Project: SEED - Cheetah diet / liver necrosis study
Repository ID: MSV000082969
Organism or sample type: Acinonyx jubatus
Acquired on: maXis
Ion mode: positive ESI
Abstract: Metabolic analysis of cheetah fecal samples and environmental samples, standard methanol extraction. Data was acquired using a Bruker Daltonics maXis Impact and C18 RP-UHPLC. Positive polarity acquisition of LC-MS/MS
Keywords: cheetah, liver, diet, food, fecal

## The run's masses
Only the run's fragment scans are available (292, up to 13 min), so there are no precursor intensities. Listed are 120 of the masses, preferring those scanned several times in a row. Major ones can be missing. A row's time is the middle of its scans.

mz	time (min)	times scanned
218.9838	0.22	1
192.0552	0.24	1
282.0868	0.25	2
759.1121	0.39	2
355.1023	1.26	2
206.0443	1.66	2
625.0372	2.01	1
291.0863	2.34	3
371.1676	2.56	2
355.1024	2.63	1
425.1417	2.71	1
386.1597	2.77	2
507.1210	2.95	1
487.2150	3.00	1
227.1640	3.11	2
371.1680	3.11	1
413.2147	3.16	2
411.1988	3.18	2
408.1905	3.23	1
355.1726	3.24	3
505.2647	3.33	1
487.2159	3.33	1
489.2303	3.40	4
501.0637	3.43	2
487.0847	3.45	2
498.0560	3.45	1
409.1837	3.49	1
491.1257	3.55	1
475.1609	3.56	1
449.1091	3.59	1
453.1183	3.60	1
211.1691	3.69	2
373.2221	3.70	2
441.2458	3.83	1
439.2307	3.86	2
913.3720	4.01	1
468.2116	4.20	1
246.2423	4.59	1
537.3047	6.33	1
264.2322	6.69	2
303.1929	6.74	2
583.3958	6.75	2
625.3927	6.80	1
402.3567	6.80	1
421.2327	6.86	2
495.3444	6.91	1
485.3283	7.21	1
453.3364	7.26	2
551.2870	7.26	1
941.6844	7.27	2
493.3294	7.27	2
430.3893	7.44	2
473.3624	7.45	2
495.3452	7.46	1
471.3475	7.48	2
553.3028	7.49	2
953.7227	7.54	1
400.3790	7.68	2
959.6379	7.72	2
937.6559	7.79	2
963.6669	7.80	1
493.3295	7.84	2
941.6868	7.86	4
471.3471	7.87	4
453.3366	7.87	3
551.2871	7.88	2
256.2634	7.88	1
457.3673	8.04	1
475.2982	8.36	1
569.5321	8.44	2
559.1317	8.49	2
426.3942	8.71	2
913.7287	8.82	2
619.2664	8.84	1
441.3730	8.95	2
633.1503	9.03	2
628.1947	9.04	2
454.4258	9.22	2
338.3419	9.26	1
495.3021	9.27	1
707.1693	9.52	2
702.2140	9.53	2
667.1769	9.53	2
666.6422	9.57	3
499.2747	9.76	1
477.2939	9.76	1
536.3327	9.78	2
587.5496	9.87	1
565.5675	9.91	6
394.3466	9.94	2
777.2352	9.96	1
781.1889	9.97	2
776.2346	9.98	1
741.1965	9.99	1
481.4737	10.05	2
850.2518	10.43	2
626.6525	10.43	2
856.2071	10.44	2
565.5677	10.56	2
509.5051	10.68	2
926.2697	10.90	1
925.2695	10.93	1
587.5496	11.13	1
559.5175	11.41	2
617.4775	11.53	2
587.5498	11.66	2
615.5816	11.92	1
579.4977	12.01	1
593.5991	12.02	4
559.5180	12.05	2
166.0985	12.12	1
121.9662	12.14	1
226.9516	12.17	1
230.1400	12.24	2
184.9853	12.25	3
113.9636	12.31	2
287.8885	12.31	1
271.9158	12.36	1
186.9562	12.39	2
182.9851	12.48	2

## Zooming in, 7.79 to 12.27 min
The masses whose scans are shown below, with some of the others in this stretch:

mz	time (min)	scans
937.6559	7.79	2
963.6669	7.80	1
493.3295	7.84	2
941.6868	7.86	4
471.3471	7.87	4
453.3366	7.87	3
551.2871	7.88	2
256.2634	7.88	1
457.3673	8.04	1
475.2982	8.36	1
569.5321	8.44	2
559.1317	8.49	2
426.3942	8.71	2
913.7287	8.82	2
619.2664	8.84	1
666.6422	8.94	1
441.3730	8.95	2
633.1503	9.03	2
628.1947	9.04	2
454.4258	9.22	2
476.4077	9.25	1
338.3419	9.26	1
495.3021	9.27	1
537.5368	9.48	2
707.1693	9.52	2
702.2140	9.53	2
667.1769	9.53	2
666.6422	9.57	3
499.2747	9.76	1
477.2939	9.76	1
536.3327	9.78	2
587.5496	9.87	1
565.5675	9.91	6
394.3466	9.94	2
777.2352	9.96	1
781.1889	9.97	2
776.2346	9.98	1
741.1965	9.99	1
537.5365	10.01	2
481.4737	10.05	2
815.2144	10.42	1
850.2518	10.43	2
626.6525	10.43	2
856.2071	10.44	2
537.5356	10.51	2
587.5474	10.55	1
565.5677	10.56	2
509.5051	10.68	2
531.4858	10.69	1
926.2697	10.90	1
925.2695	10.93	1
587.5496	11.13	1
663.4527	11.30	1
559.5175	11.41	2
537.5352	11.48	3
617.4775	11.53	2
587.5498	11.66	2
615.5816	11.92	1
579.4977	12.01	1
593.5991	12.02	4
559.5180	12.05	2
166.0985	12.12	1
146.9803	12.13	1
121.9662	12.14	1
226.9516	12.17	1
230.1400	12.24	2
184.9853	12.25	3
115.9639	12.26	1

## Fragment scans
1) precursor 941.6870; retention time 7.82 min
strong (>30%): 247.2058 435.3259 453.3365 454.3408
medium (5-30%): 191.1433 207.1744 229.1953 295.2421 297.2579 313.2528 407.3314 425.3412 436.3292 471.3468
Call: Best ion formula, uncertain: C60H93O8+. Confidence 0.89.
Peak assignments:
- 471.3468 C30H47O4+
- 453.3365 C30H45O3+
- 435.3259 C30H43O2+
- 425.3412 C29H45O2+
- 407.3314 C29H43O+
- 313.2528 C22H33O+
- 297.2579 C22H33+
- 295.2421 C22H31+
- 247.2058 C17H27O+
- 229.1953 C17H25+
- 207.1744 C14H23O+
- 191.1433 C13H19O+

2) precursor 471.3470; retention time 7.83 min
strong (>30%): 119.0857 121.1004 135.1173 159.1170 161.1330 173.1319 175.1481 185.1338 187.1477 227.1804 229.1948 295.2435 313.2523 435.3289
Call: Ion C30H47O4+, likely [M+H]+ of C30H46O4; structure open. Confidence 0.76.
Peak assignments:
- 313.2523 C22H33O+
- 229.1948 C17H25+
- 227.1804 C17H23+
- 187.1477 C14H19+
- 175.1481 C13H19+
- 173.1319 C13H17+
- 161.1330 C12H17+
- 159.1170 C12H15+
- 135.1173 C10H15+
- 121.1004 C9H13+
- 119.0857 C9H11+

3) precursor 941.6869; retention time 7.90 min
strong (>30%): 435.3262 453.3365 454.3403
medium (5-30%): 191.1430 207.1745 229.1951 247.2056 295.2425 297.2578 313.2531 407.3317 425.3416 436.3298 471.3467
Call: Best ion formula, uncertain: C60H93O8+. Confidence 0.89.
Peak assignments:
- 471.3467 C30H47O4+
- 453.3365 C30H45O3+
- 435.3262 C30H43O2+
- 425.3416 C29H45O2+
- 407.3317 C29H43O+
- 313.2531 C22H33O+
- 297.2578 C22H33+
- 295.2425 C22H31+
- 247.2056 C17H27O+
- 229.1951 C17H25+
- 207.1745 C14H23O+
- 191.1430 C13H19O+

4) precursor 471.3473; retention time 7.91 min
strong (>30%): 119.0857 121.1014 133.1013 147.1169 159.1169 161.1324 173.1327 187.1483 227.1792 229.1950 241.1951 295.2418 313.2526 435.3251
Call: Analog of Trametenolic acid (CC(C)=CCCC(C(=O)O)C1CCC2(C)C3=C(CCC12C)C1(C)CCC(O)C(C)(C)C1CC3); mass difference +13.9793, +O -H2. 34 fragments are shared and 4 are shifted. Likely C30H46O4, observed as [M+H]+. Probably CH2 oxidized to a carbonyl; the site is not known. The scaffold is a hypothesis.
Peak assignments:
- 435.3251 C30H43O2+
- 313.2526 C22H33O+
- 295.2418 C22H31+
- 241.1951 C18H25+
- 229.1950 C17H25+
- 227.1792 C17H23+
- 187.1483 C14H19+
- 173.1327 C13H17+
- 161.1324 C12H17+
- 159.1169 C12H15+
- 147.1169 C11H15+
- 133.1013 C10H13+
- 121.1014 C9H13+
- 119.0857 C9H11+

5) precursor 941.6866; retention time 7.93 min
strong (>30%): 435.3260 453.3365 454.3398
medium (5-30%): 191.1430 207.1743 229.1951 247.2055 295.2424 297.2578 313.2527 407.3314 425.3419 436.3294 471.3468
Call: Best ion formula, uncertain: C60H93O8+. Confidence 0.89.
Peak assignments:
- 471.3468 C30H47O4+
- 453.3365 C30H45O3+
- 435.3260 C30H43O2+
- 425.3419 C29H45O2+
- 407.3314 C29H43O+
- 313.2527 C22H33O+
- 297.2578 C22H33+
- 295.2424 C22H31+
- 247.2055 C17H27O+
- 229.1951 C17H25+
- 207.1743 C14H23O+
- 191.1430 C13H19O+

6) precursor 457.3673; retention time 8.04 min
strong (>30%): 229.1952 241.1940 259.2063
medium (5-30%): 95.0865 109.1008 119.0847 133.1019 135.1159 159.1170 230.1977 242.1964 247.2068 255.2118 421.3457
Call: The ion is C30H49O3+. Confidence 1.00.
Peak assignments:
- 421.3457 C30H45O+
- 259.2063 C18H27O+
- 255.2118 C19H27+
- 229.1952 C17H25+
- 159.1170 C12H15+
- 135.1159 C10H15+
- 133.1019 C10H13+
- 119.0847 C9H11+
- 109.1008 C8H13+
- 95.0865 C7H11+

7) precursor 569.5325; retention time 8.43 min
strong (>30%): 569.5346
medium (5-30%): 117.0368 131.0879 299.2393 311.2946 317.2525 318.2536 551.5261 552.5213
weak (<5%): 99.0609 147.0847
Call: Reads as inorganic or metal-containing ion. A better scan would help confirm this. Confidence 0.78.

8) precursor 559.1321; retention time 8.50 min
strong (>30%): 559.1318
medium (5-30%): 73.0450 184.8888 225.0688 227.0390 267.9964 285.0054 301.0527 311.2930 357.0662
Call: Reads as siloxane background ion. A better scan would help confirm this. Confidence 0.93.

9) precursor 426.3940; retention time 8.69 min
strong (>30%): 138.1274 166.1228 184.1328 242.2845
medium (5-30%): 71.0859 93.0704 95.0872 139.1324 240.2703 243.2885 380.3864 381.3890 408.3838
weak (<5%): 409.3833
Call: Ion C26H52NO3+, likely [M+H]+ of C26H51NO3; structure open. Confidence 0.99. Likely class: Fatty Acyls.
Possible structures for C26H51NO3 [M+H]+ (probability):
- CCCCCCCCCCCCCCCCNC(=O)CCCCCCCCC(=O)O (in silico) 0.18
- something else 0.82
Peak assignments:
- 408.3838 C26H50NO2+
- 242.2845 C16H36N+
- 184.1328 C10H18NO2+
- 166.1228 C10H16NO+
- 138.1274 C9H16N+
- 93.0704 C7H9+
- 71.0859 C5H11+

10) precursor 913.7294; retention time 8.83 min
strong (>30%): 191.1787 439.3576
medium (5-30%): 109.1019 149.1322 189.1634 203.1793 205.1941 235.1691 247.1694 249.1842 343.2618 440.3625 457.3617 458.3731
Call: The ion is C60H97O6+. Confidence 0.95.
Peak assignments:
- 439.3576 C30H47O2+
- 343.2618 C23H35O2+
- 249.1842 C16H25O2+
- 247.1694 C16H23O2+
- 235.1691 C15H23O2+
- 203.1793 C15H23+
- 191.1787 C14H23+
- 189.1634 C14H21+
- 149.1322 C11H17+
- 109.1019 C8H13+

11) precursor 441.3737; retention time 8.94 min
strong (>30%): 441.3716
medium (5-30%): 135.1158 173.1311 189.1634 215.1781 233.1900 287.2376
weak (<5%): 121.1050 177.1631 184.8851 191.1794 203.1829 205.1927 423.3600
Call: The ion is C30H49O2+. Confidence 0.97.
Peak assignments:
- 441.3716 C30H49O2+ (precursor)
- 287.2376 C20H31O+
- 233.1900 C16H25O+
- 191.1794 C14H23+
- 189.1634 C14H21+
- 177.1631 C13H21+

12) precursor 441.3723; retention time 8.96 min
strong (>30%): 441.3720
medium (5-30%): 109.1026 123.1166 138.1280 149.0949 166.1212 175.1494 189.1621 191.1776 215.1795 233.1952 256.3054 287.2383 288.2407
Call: Ion C30H49O2+, likely [M+H]+ of C30H48O2; structure open.

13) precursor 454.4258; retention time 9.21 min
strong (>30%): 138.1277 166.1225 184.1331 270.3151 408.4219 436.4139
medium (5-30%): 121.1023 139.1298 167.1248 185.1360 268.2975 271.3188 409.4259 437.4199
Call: [M+H]+ of C28H55NO3; a weak lead is 10-(octadecylamino)-10-oxodecanoic acid, CCCCCCCCCCCCCCCCCCNC(=O)CCCCCCCCC(=O)O or something close to it. Confidence 0.69. Likely class: Fatty Acyls.
Peak assignments:
- 436.4139 C28H54NO2+
- 270.3151 C18H40N+
- 184.1331 C10H18NO2+
- 166.1225 C10H16NO+
- 138.1277 C9H16N+

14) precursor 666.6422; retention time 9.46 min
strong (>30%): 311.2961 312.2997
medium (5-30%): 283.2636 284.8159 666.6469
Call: Reads as siloxane background ion. A better scan would help confirm this. Confidence 0.93.

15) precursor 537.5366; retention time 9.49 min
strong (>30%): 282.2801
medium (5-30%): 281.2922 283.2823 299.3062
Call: [M+H]+ of C34H68N2O2; a weak lead is N-[2-(hexadecanoylamino)ethyl]hexadecanamide, CCCCCCCCCCCCCCCC(=O)NCCNC(=O)CCCCCCCCCCCCCCC or something close to it. Confidence 0.68.
Peak assignments:
- 299.3062 C18H39N2O+
- 282.2801 C18H36NO+

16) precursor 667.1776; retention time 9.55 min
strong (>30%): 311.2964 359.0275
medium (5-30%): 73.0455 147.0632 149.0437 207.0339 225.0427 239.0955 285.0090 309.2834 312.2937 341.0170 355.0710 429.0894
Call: Reads as siloxane background ion. Confidence 0.95.

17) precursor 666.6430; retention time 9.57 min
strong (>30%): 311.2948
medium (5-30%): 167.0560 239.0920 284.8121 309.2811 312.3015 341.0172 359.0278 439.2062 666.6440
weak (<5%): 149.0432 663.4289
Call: Reads as siloxane background ion. A better scan would help confirm this. Confidence 0.92.

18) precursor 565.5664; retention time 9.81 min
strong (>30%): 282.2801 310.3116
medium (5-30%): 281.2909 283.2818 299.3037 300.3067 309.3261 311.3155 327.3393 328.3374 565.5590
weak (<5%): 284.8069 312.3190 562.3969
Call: Best ion formula, uncertain: C36H73N2O2+. The call may need more than this one scan. Confidence 0.83.
Possible structures for C36H72N2O2 [M+H]+ (probability):
- N-[2-(hexadecanoylamino)ethyl]octadecanamide, CCCCCCCCCCCCCCCCCC(=O)NCCNC(=O)CCCCCCCCCCCCCCC 0.11
- CCCCCCCCCCCCCCCC(=O)NCCN(CC)C(=O)CCCCCCCCCCCCCCC (in silico) 0.05
- something else 0.84
Peak assignments:
- 310.3116 C20H40NO+
- 309.3261 C20H41N2+
- 282.2801 C18H36NO+

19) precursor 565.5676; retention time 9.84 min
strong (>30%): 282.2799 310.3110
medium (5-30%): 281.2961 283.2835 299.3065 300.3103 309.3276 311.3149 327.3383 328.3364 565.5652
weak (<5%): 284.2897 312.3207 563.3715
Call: Likely N-[2-(hexadecanoylamino)ethyl]octadecanamide, CCCCCCCCCCCCCCCCCC(=O)NCCNC(=O)CCCCCCCCCCCCCCC or a close isomer (C36H72N2O2, [M+H]+). Confidence 0.73.
Peak assignments:
- 565.5652 C36H73N2O2+ (precursor)
- 327.3383 C20H43N2O+
- 310.3110 C20H40NO+
- 309.3276 C20H41N2+
- 299.3065 C18H39N2O+
- 282.2799 C18H36NO+
- 281.2961 C18H37N2+

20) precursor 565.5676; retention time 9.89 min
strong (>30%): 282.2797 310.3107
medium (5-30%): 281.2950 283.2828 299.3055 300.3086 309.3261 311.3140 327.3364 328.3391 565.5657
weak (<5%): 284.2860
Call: Likely N-[2-(hexadecanoylamino)ethyl]octadecanamide, CCCCCCCCCCCCCCCCCC(=O)NCCNC(=O)CCCCCCCCCCCCCCC or a close isomer (C36H72N2O2, [M+H]+). Confidence 0.73. Likely class: Fatty Acyls.
Peak assignments:
- 565.5657 C36H73N2O2+ (precursor)
- 327.3364 C20H43N2O+
- 310.3107 C20H40NO+
- 309.3261 C20H41N2+
- 299.3055 C18H39N2O+
- 282.2797 C18H36NO+
- 281.2950 C18H37N2+

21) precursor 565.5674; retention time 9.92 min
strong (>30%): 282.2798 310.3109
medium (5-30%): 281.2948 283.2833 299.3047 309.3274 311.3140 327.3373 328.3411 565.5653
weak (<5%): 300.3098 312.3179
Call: Likely N-[2-(hexadecanoylamino)ethyl]octadecanamide, CCCCCCCCCCCCCCCCCC(=O)NCCNC(=O)CCCCCCCCCCCCCCC or a close isomer (C36H72N2O2, [M+H]+). Confidence 0.73. Likely class: Fatty Acyls.
Peak assignments:
- 565.5653 C36H73N2O2+ (precursor)
- 327.3373 C20H43N2O+
- 310.3109 C20H40NO+
- 309.3274 C20H41N2+
- 299.3047 C18H39N2O+
- 282.2798 C18H36NO+
- 281.2948 C18H37N2+

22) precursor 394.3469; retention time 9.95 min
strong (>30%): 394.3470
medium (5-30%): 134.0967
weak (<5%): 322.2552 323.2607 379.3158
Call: [M+H]+ of C28H43N; best candidate, uncertain: DODPA, CC(C)(C)CC(C)(C)c1ccc(Nc2ccc(C(C)(C)CC(C)(C)C)cc2)cc1. Confidence 0.53. Likely class: Benzene and substituted derivatives.
Possible structures for C28H43N [M+H]+ (probability):
- DODPA, CC(C)(C)CC(C)(C)c1ccc(Nc2ccc(C(C)(C)CC(C)(C)C)cc2)cc1 0.53
- CCCCCC(C)(C)c1ccc(Nc2ccc(C(C)(C)CCCCC)cc2)cc1 0.11
- CCCC(C)C(C)(C)c1ccc(Nc2ccc(C(C)(C)C(C)CCC)cc2)cc1 0.03
- something else 0.33
Peak assignments:
- 394.3470 C28H44N+ (precursor)
- 323.2607 C23H33N+•
- 134.0967 C9H12N+

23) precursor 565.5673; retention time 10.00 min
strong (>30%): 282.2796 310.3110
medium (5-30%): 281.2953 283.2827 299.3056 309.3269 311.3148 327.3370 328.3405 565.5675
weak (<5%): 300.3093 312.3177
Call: Likely N-[2-(hexadecanoylamino)ethyl]octadecanamide, CCCCCCCCCCCCCCCCCC(=O)NCCNC(=O)CCCCCCCCCCCCCCC or a close isomer (C36H72N2O2, [M+H]+). Confidence 0.73. Likely class: Fatty Acyls.
Peak assignments:
- 565.5675 C36H73N2O2+ (precursor)
- 327.3370 C20H43N2O+
- 310.3110 C20H40NO+
- 309.3269 C20H41N2+
- 299.3056 C18H39N2O+
- 282.2796 C18H36NO+
- 281.2953 C18H37N2+

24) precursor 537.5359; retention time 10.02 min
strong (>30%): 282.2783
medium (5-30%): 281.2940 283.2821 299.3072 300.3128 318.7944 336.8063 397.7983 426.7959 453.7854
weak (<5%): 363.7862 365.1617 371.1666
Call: [M+H]+ of C34H68N2O2; a weak lead is N-[2-(hexadecanoylamino)ethyl]hexadecanamide, CCCCCCCCCCCCCCCC(=O)NCCNC(=O)CCCCCCCCCCCCCCC or something close to it. Confidence 0.64.
Peak assignments:
- 282.2783 C18H36NO+
- 281.2940 C18H37N2+

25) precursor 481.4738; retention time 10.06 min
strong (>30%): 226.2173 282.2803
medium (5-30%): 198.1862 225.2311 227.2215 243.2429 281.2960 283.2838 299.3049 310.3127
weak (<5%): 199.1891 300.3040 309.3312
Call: Ion C30H61N2O2+, likely [M+H]+ of C30H60N2O2; structure open. Confidence 0.97.
Possible structures for C30H60N2O2 [M+H]+ (probability):
- CCCCCCCCCCCCCCCC(=O)NCCNC(=O)CCCCCCCCCCC (in silico) 0.18
- something else 0.82
Peak assignments:
- 299.3049 C18H39N2O+
- 282.2803 C18H36NO+
- 281.2960 C18H37N2+
- 243.2429 C14H31N2O+
- 226.2173 C14H28NO+
- 198.1862 C12H24NO+

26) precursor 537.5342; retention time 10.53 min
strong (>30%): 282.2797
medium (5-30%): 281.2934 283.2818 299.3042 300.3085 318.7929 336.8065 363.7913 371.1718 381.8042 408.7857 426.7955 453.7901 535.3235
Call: [M+H]+ of C34H68N2O2; a weak lead is N-[2-(hexadecanoylamino)ethyl]hexadecanamide, CCCCCCCCCCCCCCCC(=O)NCCNC(=O)CCCCCCCCCCCCCCC or something close to it. Confidence 0.65. Likely class: Fatty Acyls.
Peak assignments:
- 282.2797 C18H36NO+

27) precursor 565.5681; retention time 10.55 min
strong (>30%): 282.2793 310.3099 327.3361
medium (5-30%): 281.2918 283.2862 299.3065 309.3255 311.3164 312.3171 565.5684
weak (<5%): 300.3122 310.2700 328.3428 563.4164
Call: Likely N-[2-(hexadecanoylamino)ethyl]octadecanamide, CCCCCCCCCCCCCCCCCC(=O)NCCNC(=O)CCCCCCCCCCCCCCC or a close isomer (C36H72N2O2, [M+H]+). Confidence 0.73. Likely class: Fatty Acyls.
Peak assignments:
- 565.5684 C36H73N2O2+ (precursor)
- 327.3361 C20H43N2O+
- 310.3099 C20H40NO+
- 309.3255 C20H41N2+
- 299.3065 C18H39N2O+
- 282.2793 C18H36NO+

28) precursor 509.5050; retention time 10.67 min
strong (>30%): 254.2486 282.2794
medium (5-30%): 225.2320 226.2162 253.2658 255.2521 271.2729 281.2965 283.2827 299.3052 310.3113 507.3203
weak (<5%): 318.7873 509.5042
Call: [M+H]+ of C32H64N2O2; a weak lead is N-[2-(tetradecanoylamino)ethyl]hexadecanamide, CCCCCCCCCCCCCCCC(=O)NCCNC(=O)CCCCCCCCCCCCC or something close to it. Confidence 0.50. Likely class: Fatty Acyls.
Peak assignments:
- 509.5042 C32H65N2O2+ (precursor)
- 310.3113 C20H40NO+
- 299.3052 C18H39N2O+
- 282.2794 C18H36NO+
- 254.2486 C16H32NO+
- 226.2162 C14H28NO+
- 225.2320 C14H29N2+

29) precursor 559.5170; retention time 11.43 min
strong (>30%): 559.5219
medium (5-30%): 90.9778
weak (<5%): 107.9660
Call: Reads as inorganic or metal-containing ion. A better scan would help confirm this. Confidence 0.78.

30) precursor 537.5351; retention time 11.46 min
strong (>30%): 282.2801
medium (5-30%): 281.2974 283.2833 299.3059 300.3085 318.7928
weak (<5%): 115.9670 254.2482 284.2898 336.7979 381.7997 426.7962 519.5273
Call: [M+H]+ of C34H68N2O2; a weak lead is N-[2-(hexadecanoylamino)ethyl]hexadecanamide, CCCCCCCCCCCCCCCC(=O)NCCNC(=O)CCCCCCCCCCCCCCC or something close to it. Confidence 0.65. Likely class: Fatty Acyls.
Peak assignments:
- 299.3059 C18H39N2O+
- 282.2801 C18H36NO+

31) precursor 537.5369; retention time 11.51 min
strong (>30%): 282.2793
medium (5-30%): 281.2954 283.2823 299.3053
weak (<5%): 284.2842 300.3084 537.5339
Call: [M+H]+ of C34H68N2O2; a weak lead is N-[2-(hexadecanoylamino)ethyl]hexadecanamide, CCCCCCCCCCCCCCCC(=O)NCCNC(=O)CCCCCCCCCCCCCCC or something close to it. Confidence 0.68. Likely class: Fatty Acyls.
Peak assignments:
- 537.5339 C34H69N2O2+ (precursor)
- 299.3053 C18H39N2O+
- 282.2793 C18H36NO+
- 281.2954 C18H37N2+

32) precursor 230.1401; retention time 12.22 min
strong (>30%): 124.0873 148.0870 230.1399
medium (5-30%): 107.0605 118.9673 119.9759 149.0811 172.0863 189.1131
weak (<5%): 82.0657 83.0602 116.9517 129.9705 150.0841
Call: The ion is C12H16N5+. Confidence 1.00. Likely class: Diazines.
Peak assignments:
- 230.1399 C12H16N5+ (precursor)
- 189.1131 C10H13N4+
- 172.0863 C10H10N3+
- 148.0870 C8H10N3+
- 124.0873 C6H10N3+
- 107.0605 C6H7N2+
- 83.0602 C4H7N2+
- 82.0657 C5H8N+

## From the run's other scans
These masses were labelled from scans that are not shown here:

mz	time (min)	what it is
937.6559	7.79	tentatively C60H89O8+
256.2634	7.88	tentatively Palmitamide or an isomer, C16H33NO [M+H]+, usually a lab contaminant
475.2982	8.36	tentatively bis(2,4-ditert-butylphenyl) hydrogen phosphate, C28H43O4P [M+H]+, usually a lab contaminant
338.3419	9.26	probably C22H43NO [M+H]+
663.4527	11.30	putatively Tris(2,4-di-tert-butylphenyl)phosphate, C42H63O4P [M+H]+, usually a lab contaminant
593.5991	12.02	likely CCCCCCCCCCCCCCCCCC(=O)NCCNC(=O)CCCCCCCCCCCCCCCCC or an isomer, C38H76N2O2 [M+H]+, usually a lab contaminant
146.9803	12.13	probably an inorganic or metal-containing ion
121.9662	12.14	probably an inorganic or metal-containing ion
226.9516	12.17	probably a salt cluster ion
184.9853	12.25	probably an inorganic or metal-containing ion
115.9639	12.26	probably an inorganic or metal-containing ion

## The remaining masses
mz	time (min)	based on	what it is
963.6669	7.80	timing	probably [2M+Na]+ of the molecule that gives 471.3471 (C30H46O4)
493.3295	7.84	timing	probably [M+Na]+ of the molecule that gives 471.3471 (C30H46O4)
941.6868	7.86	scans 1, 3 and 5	tentatively C60H93O8+
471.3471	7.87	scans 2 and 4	probably C30H46O4 [M+H]+
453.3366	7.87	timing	probably [M+H-H2O]+ of the molecule that gives 471.3471 (C30H46O4)
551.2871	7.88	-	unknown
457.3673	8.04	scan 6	C30H49O3+
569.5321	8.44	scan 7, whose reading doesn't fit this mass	unknown
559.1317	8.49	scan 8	probably a siloxane background ion
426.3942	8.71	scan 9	probably C26H51NO3 [M+H]+
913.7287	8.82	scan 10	C60H97O6+
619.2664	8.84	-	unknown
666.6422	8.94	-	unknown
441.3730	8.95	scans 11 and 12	probably C30H48O2 [M+H]+
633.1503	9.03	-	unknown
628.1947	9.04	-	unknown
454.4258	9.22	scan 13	tentatively 10-(octadecylamino)-10-oxodecanoic acid or an isomer, C28H55NO3 [M+H]+, usually a lab contaminant
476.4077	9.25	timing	probably [M+Na]+ of the molecule that gives 454.4258 (tentatively 10-(octadecylamino)-10-oxodecanoic acid or an isomer), usually a lab contaminant
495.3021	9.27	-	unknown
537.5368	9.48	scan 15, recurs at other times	tentatively N-[2-(hexadecanoylamino)ethyl]hexadecanamide or an isomer, C34H68N2O2 [M+H]+, usually a lab contaminant (perhaps background, or a peak's tail)
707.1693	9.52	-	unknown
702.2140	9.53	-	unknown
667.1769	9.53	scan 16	probably a siloxane background ion
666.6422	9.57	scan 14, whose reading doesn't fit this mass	unknown
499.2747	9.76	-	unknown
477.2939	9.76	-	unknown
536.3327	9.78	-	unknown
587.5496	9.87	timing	probably [M+Na]+ of the molecule that gives 565.5675 (likely N-[2-(hexadecanoylamino)ethyl]octadecanamide or an isomer), usually a lab contaminant
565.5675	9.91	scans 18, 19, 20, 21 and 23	likely N-[2-(hexadecanoylamino)ethyl]octadecanamide or an isomer, C36H72N2O2 [M+H]+, usually a lab contaminant
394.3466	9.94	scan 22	tentatively DODPA, C28H43N [M+H]+, usually a lab contaminant
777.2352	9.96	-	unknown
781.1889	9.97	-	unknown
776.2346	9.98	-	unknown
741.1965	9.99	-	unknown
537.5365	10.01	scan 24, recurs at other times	tentatively N-[2-(hexadecanoylamino)ethyl]hexadecanamide or an isomer, C34H68N2O2 [M+H]+, usually a lab contaminant (perhaps background, or a peak's tail)
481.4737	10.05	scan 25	probably C30H60N2O2 [M+H]+
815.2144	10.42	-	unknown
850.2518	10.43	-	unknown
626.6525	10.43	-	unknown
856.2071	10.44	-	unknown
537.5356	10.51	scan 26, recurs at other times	tentatively N-[2-(hexadecanoylamino)ethyl]hexadecanamide or an isomer, C34H68N2O2 [M+H]+, usually a lab contaminant (perhaps background, or a peak's tail)
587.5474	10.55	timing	probably [M+Na]+ of the molecule that gives 565.5677 (likely N-[2-(hexadecanoylamino)ethyl]octadecanamide or an isomer), usually a lab contaminant
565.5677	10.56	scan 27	likely N-[2-(hexadecanoylamino)ethyl]octadecanamide or an isomer, C36H72N2O2 [M+H]+, usually a lab contaminant
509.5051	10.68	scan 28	tentatively N-[2-(tetradecanoylamino)ethyl]hexadecanamide or an isomer, C32H64N2O2 [M+H]+, usually a lab contaminant
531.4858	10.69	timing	probably [M+Na]+ of the molecule that gives 509.5051 (C32H64N2O2), usually a lab contaminant
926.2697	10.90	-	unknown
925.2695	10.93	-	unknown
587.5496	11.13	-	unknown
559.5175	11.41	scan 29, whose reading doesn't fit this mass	unknown
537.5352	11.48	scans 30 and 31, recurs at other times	tentatively N-[2-(hexadecanoylamino)ethyl]hexadecanamide or an isomer, C34H68N2O2 [M+H]+, usually a lab contaminant (perhaps background, or a peak's tail)
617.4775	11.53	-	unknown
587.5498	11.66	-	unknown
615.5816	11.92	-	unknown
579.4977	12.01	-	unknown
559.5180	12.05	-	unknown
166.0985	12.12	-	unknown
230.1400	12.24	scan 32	C12H16N5+

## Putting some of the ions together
- At 7.87 min, 4 masses probably come from one molecule, C30H46O4: 471.3471 [M+H]+, 493.3295 [M+Na]+, 453.3366 [M+H-H2O]+ and 963.6669 [2M+Na]+.
- At 9.22 min, 2 masses probably come from one molecule, tentatively 10-(octadecylamino)-10-oxodecanoic acid or an isomer (C28H55NO3), usually a lab contaminant: 454.4258 [M+H]+ and 476.4077 [M+Na]+.
- At 9.91 min, 2 masses probably come from one molecule, likely N-[2-(hexadecanoylamino)ethyl]octadecanamide or an isomer (C36H72N2O2), usually a lab contaminant: 565.5675 [M+H]+ and 587.5496 [M+Na]+.
- At 10.56 min, 2 masses probably come from one molecule, likely N-[2-(hexadecanoylamino)ethyl]octadecanamide or an isomer (C36H72N2O2), usually a lab contaminant: 565.5677 [M+H]+ and 587.5474 [M+Na]+.
- At 10.68 min, 2 masses probably come from one molecule, tentatively N-[2-(tetradecanoylamino)ethyl]hexadecanamide or an isomer (C32H64N2O2), usually a lab contaminant: 509.5051 [M+H]+ and 531.4858 [M+Na]+.